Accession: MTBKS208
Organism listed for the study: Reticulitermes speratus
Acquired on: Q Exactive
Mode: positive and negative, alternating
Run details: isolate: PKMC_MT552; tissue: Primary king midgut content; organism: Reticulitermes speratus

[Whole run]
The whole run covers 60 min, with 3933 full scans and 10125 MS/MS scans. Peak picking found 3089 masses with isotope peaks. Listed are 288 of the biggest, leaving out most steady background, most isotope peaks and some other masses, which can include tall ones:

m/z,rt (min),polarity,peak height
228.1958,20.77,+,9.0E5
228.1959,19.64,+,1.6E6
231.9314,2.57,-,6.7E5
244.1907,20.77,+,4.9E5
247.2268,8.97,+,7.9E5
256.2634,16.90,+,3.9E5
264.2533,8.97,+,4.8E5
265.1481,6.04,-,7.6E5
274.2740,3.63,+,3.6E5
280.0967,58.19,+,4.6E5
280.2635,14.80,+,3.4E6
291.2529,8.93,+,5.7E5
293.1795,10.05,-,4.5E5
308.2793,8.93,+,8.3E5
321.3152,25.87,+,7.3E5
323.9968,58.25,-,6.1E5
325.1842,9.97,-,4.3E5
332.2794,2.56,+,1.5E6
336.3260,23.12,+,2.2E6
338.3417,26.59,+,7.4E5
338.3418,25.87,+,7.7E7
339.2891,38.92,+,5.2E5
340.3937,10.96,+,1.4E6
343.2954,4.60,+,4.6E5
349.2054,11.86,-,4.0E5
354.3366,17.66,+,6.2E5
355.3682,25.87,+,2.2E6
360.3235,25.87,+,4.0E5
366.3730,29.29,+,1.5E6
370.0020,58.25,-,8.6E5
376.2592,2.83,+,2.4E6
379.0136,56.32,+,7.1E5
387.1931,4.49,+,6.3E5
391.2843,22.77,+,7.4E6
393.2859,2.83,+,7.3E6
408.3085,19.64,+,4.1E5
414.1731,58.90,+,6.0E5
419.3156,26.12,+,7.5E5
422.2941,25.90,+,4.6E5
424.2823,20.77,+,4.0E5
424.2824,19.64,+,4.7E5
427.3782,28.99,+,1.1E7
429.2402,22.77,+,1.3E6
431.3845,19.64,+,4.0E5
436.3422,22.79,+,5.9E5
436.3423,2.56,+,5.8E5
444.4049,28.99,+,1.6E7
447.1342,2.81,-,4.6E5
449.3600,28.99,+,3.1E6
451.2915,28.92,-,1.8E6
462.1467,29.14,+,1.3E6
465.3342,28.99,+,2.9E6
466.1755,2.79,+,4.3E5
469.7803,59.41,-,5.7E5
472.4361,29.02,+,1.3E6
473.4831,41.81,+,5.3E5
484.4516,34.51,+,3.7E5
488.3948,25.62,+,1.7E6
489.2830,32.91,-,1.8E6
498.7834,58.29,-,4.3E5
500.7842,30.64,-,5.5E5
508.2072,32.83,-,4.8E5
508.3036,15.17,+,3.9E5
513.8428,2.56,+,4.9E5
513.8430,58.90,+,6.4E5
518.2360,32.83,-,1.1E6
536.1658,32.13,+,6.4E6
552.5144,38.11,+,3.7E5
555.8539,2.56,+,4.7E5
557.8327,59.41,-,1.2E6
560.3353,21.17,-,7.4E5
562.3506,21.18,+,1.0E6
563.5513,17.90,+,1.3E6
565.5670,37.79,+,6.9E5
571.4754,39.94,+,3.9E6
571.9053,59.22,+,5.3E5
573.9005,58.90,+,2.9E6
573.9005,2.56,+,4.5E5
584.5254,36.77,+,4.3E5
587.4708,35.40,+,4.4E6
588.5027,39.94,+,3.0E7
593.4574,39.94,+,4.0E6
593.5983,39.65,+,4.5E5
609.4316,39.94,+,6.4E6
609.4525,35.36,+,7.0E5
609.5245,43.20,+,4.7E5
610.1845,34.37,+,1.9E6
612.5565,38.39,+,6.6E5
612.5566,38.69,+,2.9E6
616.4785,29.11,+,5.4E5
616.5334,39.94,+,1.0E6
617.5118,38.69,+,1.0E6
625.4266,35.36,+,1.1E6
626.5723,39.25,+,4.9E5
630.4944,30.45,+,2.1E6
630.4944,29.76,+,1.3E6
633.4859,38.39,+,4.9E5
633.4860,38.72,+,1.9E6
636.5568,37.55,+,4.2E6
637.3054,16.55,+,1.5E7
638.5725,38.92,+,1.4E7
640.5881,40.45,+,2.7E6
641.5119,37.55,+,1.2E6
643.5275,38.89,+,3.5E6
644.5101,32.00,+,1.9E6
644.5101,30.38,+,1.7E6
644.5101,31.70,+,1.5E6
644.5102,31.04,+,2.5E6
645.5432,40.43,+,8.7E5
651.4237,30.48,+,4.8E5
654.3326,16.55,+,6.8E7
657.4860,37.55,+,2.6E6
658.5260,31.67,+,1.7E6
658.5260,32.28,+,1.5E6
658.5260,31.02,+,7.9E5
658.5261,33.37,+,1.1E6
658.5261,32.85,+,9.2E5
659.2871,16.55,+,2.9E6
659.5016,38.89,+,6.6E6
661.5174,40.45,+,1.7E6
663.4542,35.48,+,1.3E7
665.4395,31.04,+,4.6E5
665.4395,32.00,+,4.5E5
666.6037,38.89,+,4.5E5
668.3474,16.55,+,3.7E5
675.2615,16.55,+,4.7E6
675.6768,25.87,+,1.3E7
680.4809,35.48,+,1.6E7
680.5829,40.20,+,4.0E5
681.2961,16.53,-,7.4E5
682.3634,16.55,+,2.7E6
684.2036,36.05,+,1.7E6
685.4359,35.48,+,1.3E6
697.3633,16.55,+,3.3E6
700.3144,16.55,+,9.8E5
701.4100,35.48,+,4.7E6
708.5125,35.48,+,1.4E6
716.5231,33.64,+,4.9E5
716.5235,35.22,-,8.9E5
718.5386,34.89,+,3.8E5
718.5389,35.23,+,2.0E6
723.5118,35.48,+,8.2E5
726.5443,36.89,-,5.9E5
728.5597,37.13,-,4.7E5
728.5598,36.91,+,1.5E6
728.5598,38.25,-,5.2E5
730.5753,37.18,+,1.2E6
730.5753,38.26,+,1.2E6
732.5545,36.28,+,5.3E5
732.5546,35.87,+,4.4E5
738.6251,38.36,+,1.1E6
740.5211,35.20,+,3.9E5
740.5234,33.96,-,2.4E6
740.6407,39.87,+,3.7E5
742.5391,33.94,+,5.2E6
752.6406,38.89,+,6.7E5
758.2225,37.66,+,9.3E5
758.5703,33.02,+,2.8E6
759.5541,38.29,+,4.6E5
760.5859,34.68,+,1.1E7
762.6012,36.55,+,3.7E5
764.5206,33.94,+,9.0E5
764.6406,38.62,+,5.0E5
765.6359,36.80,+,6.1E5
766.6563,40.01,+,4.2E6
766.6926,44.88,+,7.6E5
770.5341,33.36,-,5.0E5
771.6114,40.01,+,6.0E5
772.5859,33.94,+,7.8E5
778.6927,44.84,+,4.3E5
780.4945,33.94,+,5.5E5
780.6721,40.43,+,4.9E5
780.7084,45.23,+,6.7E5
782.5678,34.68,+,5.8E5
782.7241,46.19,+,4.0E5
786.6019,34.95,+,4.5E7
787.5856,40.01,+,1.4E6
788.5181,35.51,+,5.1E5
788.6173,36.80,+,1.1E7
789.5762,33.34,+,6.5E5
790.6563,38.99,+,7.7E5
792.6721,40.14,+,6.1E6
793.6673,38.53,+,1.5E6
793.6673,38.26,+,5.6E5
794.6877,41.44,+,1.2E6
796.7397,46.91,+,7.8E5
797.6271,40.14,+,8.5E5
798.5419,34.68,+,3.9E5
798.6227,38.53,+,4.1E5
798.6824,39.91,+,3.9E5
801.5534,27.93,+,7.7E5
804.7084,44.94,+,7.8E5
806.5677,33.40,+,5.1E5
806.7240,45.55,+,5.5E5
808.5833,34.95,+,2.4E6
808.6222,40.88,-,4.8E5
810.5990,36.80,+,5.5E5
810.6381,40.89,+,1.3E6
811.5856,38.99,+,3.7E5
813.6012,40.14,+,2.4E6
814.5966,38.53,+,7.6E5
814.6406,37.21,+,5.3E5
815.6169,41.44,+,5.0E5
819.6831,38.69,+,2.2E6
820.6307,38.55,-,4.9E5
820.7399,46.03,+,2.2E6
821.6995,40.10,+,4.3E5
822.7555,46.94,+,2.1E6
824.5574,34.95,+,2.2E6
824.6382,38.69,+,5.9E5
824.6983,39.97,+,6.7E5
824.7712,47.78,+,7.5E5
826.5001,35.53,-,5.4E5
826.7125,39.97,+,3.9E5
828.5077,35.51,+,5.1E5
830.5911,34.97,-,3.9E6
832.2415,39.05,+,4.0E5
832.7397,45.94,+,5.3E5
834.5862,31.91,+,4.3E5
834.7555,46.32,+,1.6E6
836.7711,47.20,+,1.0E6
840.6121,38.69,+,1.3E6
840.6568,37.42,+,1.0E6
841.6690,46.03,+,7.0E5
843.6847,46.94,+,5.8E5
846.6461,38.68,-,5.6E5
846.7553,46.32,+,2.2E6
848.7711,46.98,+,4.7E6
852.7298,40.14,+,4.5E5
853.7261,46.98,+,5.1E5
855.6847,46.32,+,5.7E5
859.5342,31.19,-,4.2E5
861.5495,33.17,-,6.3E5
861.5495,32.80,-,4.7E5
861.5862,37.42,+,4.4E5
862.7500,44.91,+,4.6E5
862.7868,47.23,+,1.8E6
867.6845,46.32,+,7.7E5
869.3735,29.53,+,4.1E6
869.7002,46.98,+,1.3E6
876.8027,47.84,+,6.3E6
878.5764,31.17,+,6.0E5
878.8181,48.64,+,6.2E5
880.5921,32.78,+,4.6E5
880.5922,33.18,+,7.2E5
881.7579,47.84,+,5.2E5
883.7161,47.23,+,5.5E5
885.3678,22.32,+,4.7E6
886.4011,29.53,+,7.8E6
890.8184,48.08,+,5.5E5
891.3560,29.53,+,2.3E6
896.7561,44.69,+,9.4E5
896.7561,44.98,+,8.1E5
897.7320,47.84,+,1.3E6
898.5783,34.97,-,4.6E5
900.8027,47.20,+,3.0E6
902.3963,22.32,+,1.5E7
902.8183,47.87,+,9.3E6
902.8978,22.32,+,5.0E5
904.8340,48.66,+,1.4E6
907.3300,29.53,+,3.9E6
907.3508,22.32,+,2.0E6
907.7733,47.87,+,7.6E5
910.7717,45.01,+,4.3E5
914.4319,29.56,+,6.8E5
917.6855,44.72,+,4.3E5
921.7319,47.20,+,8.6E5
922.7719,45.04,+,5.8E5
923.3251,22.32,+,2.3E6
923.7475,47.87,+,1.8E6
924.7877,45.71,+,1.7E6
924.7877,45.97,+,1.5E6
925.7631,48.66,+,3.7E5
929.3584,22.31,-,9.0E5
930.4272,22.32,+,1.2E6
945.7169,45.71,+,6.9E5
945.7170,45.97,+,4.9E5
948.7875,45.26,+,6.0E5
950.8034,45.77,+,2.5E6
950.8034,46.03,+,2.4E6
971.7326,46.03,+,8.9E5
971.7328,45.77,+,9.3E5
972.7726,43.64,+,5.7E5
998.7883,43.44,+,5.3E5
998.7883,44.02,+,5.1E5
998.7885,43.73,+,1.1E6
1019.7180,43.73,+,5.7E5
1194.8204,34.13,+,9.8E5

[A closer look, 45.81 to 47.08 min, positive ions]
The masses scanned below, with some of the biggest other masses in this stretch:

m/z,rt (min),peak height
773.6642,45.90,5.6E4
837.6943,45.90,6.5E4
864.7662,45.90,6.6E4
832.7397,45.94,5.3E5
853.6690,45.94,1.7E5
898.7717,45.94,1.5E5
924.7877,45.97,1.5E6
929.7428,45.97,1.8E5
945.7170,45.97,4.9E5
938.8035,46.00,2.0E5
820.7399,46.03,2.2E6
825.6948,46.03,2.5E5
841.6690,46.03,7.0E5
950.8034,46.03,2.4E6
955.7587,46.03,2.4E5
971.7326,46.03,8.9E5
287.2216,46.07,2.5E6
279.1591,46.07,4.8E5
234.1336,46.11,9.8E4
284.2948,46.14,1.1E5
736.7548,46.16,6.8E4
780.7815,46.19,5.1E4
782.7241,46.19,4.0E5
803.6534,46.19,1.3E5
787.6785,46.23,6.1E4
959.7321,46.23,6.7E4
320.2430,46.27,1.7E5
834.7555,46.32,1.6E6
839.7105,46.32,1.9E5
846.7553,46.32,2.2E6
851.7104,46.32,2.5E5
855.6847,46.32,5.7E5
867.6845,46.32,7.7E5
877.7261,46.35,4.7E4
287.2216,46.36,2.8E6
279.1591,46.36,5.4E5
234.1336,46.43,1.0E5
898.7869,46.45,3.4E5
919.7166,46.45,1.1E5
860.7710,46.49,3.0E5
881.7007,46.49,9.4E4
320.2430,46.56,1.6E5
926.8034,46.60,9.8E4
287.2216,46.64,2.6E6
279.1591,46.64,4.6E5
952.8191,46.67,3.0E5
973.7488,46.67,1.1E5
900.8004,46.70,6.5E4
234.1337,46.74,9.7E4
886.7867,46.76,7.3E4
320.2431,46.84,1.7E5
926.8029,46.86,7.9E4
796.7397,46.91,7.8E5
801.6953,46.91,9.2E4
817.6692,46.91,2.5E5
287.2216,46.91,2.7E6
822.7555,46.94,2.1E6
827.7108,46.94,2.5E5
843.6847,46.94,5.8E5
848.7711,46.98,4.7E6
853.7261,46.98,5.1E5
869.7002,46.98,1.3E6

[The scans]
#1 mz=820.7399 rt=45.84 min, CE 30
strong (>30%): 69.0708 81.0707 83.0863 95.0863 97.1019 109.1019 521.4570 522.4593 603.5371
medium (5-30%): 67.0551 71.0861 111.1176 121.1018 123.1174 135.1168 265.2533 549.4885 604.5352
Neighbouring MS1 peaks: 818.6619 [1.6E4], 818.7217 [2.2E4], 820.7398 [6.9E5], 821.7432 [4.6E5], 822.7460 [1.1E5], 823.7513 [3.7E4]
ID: [M+NH4]+ of TG 48:2, C51H94O6 (rule-based lipid annotation).

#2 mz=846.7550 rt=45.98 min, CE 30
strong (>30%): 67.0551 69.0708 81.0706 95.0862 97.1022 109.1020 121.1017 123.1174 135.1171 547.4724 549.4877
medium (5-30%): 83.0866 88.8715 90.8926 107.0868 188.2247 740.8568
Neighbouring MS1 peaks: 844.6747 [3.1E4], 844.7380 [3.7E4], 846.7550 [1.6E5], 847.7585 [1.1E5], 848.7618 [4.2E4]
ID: Likely formula C53H96O6 ([M+NH4]+, ion C53H100NO6+). Likely class: Glycerolipids.

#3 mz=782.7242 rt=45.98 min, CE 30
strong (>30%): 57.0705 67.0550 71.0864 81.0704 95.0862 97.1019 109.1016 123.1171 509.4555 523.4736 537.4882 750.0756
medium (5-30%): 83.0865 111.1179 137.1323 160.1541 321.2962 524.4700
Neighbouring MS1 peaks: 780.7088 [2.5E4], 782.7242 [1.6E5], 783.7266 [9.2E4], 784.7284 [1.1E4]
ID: The ion is C48H96NO6+. Likely class: Glycerolipids.

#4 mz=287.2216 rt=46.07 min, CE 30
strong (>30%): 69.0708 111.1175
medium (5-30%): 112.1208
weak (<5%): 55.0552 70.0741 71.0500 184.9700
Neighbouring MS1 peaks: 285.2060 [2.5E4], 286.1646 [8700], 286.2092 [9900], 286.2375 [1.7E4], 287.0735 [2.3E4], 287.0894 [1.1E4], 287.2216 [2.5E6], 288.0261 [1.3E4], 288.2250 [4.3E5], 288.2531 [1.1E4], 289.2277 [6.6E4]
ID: [M+H]+ of 2,2,4-Trimethyl-1,3-pentadienol diisobutyrate (C16H30O4); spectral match. C(=O)(OC(C(C)C)C(C)(C)COC(=O)C(C)C)C(C)C. Compound class: Organic acids and derivatives > Carboxylic acids and derivatives.

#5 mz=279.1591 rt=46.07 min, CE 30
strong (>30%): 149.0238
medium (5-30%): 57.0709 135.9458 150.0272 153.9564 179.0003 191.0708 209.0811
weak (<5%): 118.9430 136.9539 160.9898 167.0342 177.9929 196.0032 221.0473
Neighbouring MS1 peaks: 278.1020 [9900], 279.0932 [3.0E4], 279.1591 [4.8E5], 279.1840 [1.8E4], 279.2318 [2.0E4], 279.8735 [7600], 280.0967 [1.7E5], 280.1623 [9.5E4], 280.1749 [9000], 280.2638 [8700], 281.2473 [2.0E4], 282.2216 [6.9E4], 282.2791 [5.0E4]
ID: Likely formula C16H22O4 ([M+H]+, ion C16H23O4+). Likely class: Benzene and substituted derivatives.

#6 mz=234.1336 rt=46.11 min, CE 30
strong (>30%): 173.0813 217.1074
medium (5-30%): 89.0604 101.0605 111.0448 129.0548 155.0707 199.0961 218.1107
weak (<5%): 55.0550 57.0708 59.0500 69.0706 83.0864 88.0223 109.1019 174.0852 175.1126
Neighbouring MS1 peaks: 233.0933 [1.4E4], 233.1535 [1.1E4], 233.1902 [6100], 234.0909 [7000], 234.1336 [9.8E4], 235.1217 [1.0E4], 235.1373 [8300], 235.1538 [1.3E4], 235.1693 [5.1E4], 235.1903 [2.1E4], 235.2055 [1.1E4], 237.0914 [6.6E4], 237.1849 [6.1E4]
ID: The ion is C10H20NO5+.

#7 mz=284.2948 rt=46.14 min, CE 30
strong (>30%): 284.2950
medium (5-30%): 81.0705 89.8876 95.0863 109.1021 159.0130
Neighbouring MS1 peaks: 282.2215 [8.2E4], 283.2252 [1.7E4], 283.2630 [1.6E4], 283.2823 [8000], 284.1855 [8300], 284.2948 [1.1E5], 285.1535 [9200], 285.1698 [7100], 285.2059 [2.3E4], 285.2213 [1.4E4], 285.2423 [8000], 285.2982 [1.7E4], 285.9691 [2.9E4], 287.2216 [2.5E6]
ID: The ion is C18H38NO+.

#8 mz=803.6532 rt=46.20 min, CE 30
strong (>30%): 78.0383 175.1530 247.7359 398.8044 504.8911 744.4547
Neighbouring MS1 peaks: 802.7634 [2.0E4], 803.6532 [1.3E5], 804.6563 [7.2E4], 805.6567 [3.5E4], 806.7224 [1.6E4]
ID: This mass peaks at the same time as that of scan 3, and together they fit one molecule, C48H92O6, as [M+NH4]+ there and [M+K]+ here. So this ion is probably C48H92KO6+.

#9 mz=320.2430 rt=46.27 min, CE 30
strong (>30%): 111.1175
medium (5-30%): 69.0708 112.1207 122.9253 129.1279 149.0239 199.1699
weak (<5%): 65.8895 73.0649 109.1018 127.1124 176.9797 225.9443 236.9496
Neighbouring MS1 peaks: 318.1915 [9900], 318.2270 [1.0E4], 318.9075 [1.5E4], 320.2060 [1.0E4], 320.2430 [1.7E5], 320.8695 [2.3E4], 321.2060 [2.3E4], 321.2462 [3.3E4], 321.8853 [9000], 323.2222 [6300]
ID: Likely formula C16H30O5 ([M+NH4]+, ion C16H34NO5+).

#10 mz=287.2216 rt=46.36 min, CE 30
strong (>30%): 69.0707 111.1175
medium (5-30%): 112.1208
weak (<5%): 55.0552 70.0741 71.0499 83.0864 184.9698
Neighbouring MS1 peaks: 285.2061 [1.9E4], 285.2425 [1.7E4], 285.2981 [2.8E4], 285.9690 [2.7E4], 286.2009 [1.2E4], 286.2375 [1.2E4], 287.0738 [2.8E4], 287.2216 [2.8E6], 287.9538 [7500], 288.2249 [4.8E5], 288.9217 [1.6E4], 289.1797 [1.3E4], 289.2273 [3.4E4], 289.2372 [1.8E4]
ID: 2,2,4-Trimethyl-1,3-pentadienol diisobutyrate, C16H30O4, [M+H]+, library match (level 2). SMILES CC(C)C(=O)OCC(C)(C)C(OC(=O)C(C)C)C(C)C. Class: Organic acids and derivatives > Carboxylic acids and derivatives.

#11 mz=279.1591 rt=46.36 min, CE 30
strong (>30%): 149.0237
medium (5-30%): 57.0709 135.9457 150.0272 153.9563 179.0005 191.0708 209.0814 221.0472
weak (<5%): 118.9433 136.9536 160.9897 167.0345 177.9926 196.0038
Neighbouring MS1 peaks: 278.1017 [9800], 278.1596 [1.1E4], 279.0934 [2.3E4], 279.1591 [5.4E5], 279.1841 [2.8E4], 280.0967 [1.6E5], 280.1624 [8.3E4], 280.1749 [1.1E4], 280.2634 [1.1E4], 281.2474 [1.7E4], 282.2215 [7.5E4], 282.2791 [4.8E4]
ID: Likely formula C16H22O4 ([M+H]+, ion C16H23O4+). Likely class: Benzene and substituted derivatives.

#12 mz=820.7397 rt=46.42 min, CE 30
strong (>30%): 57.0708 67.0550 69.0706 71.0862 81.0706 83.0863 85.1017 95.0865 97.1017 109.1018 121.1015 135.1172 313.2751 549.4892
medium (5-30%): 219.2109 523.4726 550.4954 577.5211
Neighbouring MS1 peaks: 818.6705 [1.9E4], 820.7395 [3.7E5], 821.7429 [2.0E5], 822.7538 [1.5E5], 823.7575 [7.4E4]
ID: Likely formula C51H94O6 ([M+NH4]+, ion C51H98NO6+). Likely class: Glycerolipids.

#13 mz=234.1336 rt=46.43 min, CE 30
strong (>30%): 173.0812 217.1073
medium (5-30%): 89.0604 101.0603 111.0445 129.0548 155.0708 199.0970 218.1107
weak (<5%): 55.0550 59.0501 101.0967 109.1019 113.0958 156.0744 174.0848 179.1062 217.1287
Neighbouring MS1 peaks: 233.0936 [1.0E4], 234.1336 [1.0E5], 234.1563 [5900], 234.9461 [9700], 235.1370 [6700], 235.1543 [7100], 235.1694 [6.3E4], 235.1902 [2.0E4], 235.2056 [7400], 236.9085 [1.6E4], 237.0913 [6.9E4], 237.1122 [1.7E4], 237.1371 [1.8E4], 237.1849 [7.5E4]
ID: The ion is C10H20NO5+.

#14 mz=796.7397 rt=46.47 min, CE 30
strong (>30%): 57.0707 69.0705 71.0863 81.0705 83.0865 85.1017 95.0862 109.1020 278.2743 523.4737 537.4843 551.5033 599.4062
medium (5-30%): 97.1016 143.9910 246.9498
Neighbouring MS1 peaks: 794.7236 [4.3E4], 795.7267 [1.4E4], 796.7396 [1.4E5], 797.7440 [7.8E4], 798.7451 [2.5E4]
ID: Level 3: TG 46:0 | C49H94O6 | [M+NH4]+. Sum composition; the individual chains are not resolved.

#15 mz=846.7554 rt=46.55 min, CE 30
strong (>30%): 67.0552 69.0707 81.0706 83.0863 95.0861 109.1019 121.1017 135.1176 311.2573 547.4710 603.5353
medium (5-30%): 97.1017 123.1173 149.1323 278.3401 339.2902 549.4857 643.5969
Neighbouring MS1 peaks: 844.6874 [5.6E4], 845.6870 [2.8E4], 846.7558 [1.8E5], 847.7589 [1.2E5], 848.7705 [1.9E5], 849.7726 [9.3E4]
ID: [M+NH4]+ of TG 50:3, C53H96O6 (rule-based lipid annotation).

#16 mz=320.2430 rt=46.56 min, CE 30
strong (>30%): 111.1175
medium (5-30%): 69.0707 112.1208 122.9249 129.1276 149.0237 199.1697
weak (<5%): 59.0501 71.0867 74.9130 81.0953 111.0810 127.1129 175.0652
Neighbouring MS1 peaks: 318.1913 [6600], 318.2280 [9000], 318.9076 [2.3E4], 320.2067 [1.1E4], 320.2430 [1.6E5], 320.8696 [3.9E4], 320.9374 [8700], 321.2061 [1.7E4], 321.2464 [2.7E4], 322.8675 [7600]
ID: Likely formula C16H30O5 ([M+NH4]+, ion C16H34NO5+).

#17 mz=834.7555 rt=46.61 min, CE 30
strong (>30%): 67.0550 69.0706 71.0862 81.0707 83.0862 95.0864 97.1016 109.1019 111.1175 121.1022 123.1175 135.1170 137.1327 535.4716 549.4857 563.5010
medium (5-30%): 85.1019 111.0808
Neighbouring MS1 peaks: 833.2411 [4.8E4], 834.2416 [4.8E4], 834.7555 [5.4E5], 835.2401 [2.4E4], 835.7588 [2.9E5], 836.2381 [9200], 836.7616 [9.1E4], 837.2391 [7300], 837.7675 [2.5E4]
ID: Likely formula C52H96O6 ([M+NH4]+, ion C52H100NO6+). Likely class: Glycerolipids.

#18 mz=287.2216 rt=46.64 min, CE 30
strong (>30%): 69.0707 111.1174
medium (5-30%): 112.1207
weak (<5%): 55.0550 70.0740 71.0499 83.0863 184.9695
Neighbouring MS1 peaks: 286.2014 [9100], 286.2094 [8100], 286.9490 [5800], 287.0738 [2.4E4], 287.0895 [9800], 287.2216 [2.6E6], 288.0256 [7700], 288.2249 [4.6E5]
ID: [M+H]+, C16H30O4, CC(C)C(=O)OCC(C)(C)C(OC(=O)C(C)C)C(C)C, 2,2,4-Trimethyl-1,3-pentadienol diisobutyrate [level 2]. Compound class: Organic acids and derivatives > Carboxylic acids and derivatives.

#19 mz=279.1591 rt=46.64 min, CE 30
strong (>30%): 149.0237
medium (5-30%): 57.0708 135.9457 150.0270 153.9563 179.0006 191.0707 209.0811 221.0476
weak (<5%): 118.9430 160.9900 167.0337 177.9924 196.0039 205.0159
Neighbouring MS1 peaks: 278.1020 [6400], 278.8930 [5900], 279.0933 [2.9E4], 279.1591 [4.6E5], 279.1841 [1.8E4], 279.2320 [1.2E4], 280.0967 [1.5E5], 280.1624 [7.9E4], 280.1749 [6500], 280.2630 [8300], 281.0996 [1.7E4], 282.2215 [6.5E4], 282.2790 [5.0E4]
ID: Likely formula C16H22O4 ([M+H]+, ion C16H23O4+). Likely class: Benzene and substituted derivatives.

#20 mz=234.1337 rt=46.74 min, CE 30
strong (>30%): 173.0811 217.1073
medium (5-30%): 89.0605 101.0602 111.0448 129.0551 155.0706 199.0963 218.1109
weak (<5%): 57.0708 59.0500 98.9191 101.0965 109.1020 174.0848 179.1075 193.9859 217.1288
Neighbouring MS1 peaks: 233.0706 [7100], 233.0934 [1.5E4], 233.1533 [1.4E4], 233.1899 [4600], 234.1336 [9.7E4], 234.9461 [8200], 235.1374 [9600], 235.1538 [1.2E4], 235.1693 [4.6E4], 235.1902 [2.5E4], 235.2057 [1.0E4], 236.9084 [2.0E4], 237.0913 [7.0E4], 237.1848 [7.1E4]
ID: The ion is C10H20NO5+.

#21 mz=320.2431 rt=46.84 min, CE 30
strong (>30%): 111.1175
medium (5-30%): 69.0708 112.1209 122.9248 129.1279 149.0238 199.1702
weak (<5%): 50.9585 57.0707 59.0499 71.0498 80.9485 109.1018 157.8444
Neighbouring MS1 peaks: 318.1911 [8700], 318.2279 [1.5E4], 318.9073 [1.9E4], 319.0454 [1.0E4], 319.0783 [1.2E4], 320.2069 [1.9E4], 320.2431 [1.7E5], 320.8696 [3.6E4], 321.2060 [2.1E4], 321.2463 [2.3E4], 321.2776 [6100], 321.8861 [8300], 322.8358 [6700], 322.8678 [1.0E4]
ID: Likely formula C16H30O5 ([M+NH4]+, ion C16H34NO5+).

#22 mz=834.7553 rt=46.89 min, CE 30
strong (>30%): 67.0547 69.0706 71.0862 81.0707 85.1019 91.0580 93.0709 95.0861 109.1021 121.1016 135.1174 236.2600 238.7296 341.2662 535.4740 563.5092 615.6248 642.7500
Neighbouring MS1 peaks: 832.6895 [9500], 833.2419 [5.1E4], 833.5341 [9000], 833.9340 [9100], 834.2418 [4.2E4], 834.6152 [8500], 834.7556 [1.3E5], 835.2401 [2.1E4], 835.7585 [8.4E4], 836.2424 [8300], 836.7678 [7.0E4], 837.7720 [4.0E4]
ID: Best ion formula, uncertain: C52H100NO6+.

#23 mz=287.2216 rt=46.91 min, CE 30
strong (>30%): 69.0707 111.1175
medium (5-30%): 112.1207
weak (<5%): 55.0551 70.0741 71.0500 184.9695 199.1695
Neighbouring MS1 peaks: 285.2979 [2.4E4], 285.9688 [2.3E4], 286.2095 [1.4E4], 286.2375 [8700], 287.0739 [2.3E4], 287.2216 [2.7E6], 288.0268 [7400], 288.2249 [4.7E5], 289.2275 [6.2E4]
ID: C16H30O4, seen as [M+H]+. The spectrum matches 2,2,4-Trimethyl-1,3-pentadienol diisobutyrate, CC(C)C(=O)OCC(C)(C)C(OC(=O)C(C)C)C(C)C (MSI level 2). No standard was run, so an isomer is possible. (Carboxylic acids and derivatives)

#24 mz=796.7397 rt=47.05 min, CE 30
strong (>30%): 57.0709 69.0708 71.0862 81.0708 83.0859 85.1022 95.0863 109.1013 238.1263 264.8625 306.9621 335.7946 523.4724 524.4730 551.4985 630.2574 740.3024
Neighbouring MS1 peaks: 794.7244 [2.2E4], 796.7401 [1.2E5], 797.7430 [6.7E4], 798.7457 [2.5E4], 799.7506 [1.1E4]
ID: Best ion formula, uncertain: C49H98NO6+.

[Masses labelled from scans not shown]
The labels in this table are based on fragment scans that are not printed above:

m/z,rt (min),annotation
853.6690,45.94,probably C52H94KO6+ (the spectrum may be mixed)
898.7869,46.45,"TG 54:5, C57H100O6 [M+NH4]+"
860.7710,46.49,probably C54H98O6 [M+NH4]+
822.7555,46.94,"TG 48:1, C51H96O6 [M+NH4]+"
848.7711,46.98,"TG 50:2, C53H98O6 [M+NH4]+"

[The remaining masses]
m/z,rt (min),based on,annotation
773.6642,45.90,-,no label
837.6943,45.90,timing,probably [M+Na]+ of the molecule that gives 853.6690 (C52H94O6)
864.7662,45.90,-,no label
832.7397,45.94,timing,probably [M+NH4]+ of the molecule that gives 853.6690 (C52H94O6)
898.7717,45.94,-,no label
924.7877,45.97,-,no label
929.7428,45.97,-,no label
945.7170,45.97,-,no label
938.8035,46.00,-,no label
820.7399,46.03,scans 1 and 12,"TG 48:2, C51H94O6 [M+NH4]+"
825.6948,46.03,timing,probably [M+Na]+ of the molecule that gives 820.7399 (TG 48:2)
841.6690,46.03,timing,probably [M+K]+ of the molecule that gives 820.7399 (TG 48:2)
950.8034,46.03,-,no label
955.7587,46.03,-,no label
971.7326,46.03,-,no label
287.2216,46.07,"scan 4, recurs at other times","putatively 2,2,4-Trimethyl-1,3-pentadienol diisobutyrate, C16H30O4 [M+H]+, usually a lab contaminant (perhaps background, or a peak's tail)"
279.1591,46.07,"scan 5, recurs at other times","probably C16H22O4 [M+H]+ (perhaps background, or a peak's tail)"
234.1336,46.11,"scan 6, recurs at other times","C10H20NO5+ (perhaps background, or a peak's tail)"
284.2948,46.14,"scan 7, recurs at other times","C18H38NO+ (perhaps background, or a peak's tail)"
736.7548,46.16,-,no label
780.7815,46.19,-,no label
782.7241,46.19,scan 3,"C48H96NO6+, which with 787.6785 and 803.6534 fits [M+NH4]+ of C48H92O6"
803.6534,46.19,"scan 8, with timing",probably [M+K]+ of the molecule that gives 782.7241 (C48H92O6)
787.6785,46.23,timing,probably [M+Na]+ of the molecule that gives 782.7241 (C48H92O6)
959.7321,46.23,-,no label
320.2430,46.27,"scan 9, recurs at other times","probably C16H30O5 [M+NH4]+ (perhaps background, or a peak's tail)"
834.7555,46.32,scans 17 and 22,probably C52H96O6 [M+NH4]+
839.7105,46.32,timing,probably [M+Na]+ of the molecule that gives 834.7555 (C52H96O6)
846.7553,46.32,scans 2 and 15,"TG 50:3, C53H96O6 [M+NH4]+"
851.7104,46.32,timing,probably [M+Na]+ of the molecule that gives 846.7553 (TG 50:3)
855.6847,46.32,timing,probably [M+K]+ of the molecule that gives 834.7555 (C52H96O6)
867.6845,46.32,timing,probably [M+K]+ of the molecule that gives 846.7553 (TG 50:3)
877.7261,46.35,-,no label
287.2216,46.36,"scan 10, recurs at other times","putatively 2,2,4-Trimethyl-1,3-pentadienol diisobutyrate, C16H30O4 [M+H]+, usually a lab contaminant (perhaps background, or a peak's tail)"
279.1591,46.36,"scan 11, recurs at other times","probably C16H22O4 [M+H]+ (perhaps background, or a peak's tail)"
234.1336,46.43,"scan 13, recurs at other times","C10H20NO5+ (perhaps background, or a peak's tail)"
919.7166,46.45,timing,probably [M+K]+ of the molecule that gives 898.7869 (TG 54:5)
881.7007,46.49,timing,probably [M+K]+ of the molecule that gives 860.7710 (C54H98O6)
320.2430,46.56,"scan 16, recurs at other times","probably C16H30O5 [M+NH4]+ (perhaps background, or a peak's tail)"
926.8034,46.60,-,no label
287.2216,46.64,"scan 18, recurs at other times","putatively 2,2,4-Trimethyl-1,3-pentadienol diisobutyrate, C16H30O4 [M+H]+, usually a lab contaminant (perhaps background, or a peak's tail)"
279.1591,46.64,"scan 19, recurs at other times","probably C16H22O4 [M+H]+ (perhaps background, or a peak's tail)"
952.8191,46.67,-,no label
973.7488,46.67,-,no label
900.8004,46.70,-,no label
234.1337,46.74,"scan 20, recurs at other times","C10H20NO5+ (perhaps background, or a peak's tail)"
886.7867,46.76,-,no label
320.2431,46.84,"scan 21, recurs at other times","probably C16H30O5 [M+NH4]+ (perhaps background, or a peak's tail)"
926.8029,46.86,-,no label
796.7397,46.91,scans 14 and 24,"TG 46:0, C49H94O6 [M+NH4]+"
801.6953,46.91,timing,probably [M+Na]+ of the molecule that gives 796.7397 (TG 46:0)
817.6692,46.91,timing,probably [M+K]+ of the molecule that gives 796.7397 (TG 46:0)
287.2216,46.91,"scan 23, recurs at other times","putatively 2,2,4-Trimethyl-1,3-pentadienol diisobutyrate, C16H30O4 [M+H]+, usually a lab contaminant (perhaps background, or a peak's tail)"
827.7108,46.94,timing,probably [M+Na]+ of the molecule that gives 822.7555 (TG 48:1)
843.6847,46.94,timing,probably [M+K]+ of the molecule that gives 822.7555 (TG 48:1)
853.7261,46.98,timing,probably [M+Na]+ of the molecule that gives 848.7711 (TG 50:2)
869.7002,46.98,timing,probably [M+K]+ of the molecule that gives 848.7711 (TG 50:2)

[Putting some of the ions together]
- At 45.94 min, 3 masses probably come from one molecule, C52H94O6: 853.6690 [M+K]+, 837.6943 [M+Na]+ and 832.7397 [M+NH4]+.
- At 46.03 min, 3 masses probably come from one molecule, TG 48:2 (C51H94O6): 820.7399 [M+NH4]+, 825.6948 [M+Na]+ and 841.6690 [M+K]+.
- At 46.19 min, 3 masses probably come from one molecule, C48H92O6: 782.7241 [M+NH4]+, 787.6785 [M+Na]+ and 803.6534 [M+K]+.
- At 46.32 min, 3 masses probably come from one molecule, TG 50:3 (C53H96O6): 846.7553 [M+NH4]+, 851.7104 [M+Na]+ and 867.6845 [M+K]+.
- At 46.32 min, 3 masses probably come from one molecule, C52H96O6: 834.7555 [M+NH4]+, 839.7105 [M+Na]+ and 855.6847 [M+K]+.
- At 46.45 min, 2 masses probably come from one molecule, TG 54:5 (C57H100O6): 898.7869 [M+NH4]+ and 919.7166 [M+K]+.
- At 46.49 min, 2 masses probably come from one molecule, C54H98O6: 860.7710 [M+NH4]+ and 881.7007 [M+K]+.
- At 46.91 min, 3 masses probably come from one molecule, TG 46:0 (C49H94O6): 796.7397 [M+NH4]+, 801.6953 [M+Na]+ and 817.6692 [M+K]+.
- At 46.94 min, 3 masses probably come from one molecule, TG 48:1 (C51H96O6): 822.7555 [M+NH4]+, 827.7108 [M+Na]+ and 843.6847 [M+K]+.
- At 46.98 min, 3 masses probably come from one molecule, TG 50:2 (C53H98O6): 848.7711 [M+NH4]+, 853.7261 [M+Na]+ and 869.7002 [M+K]+.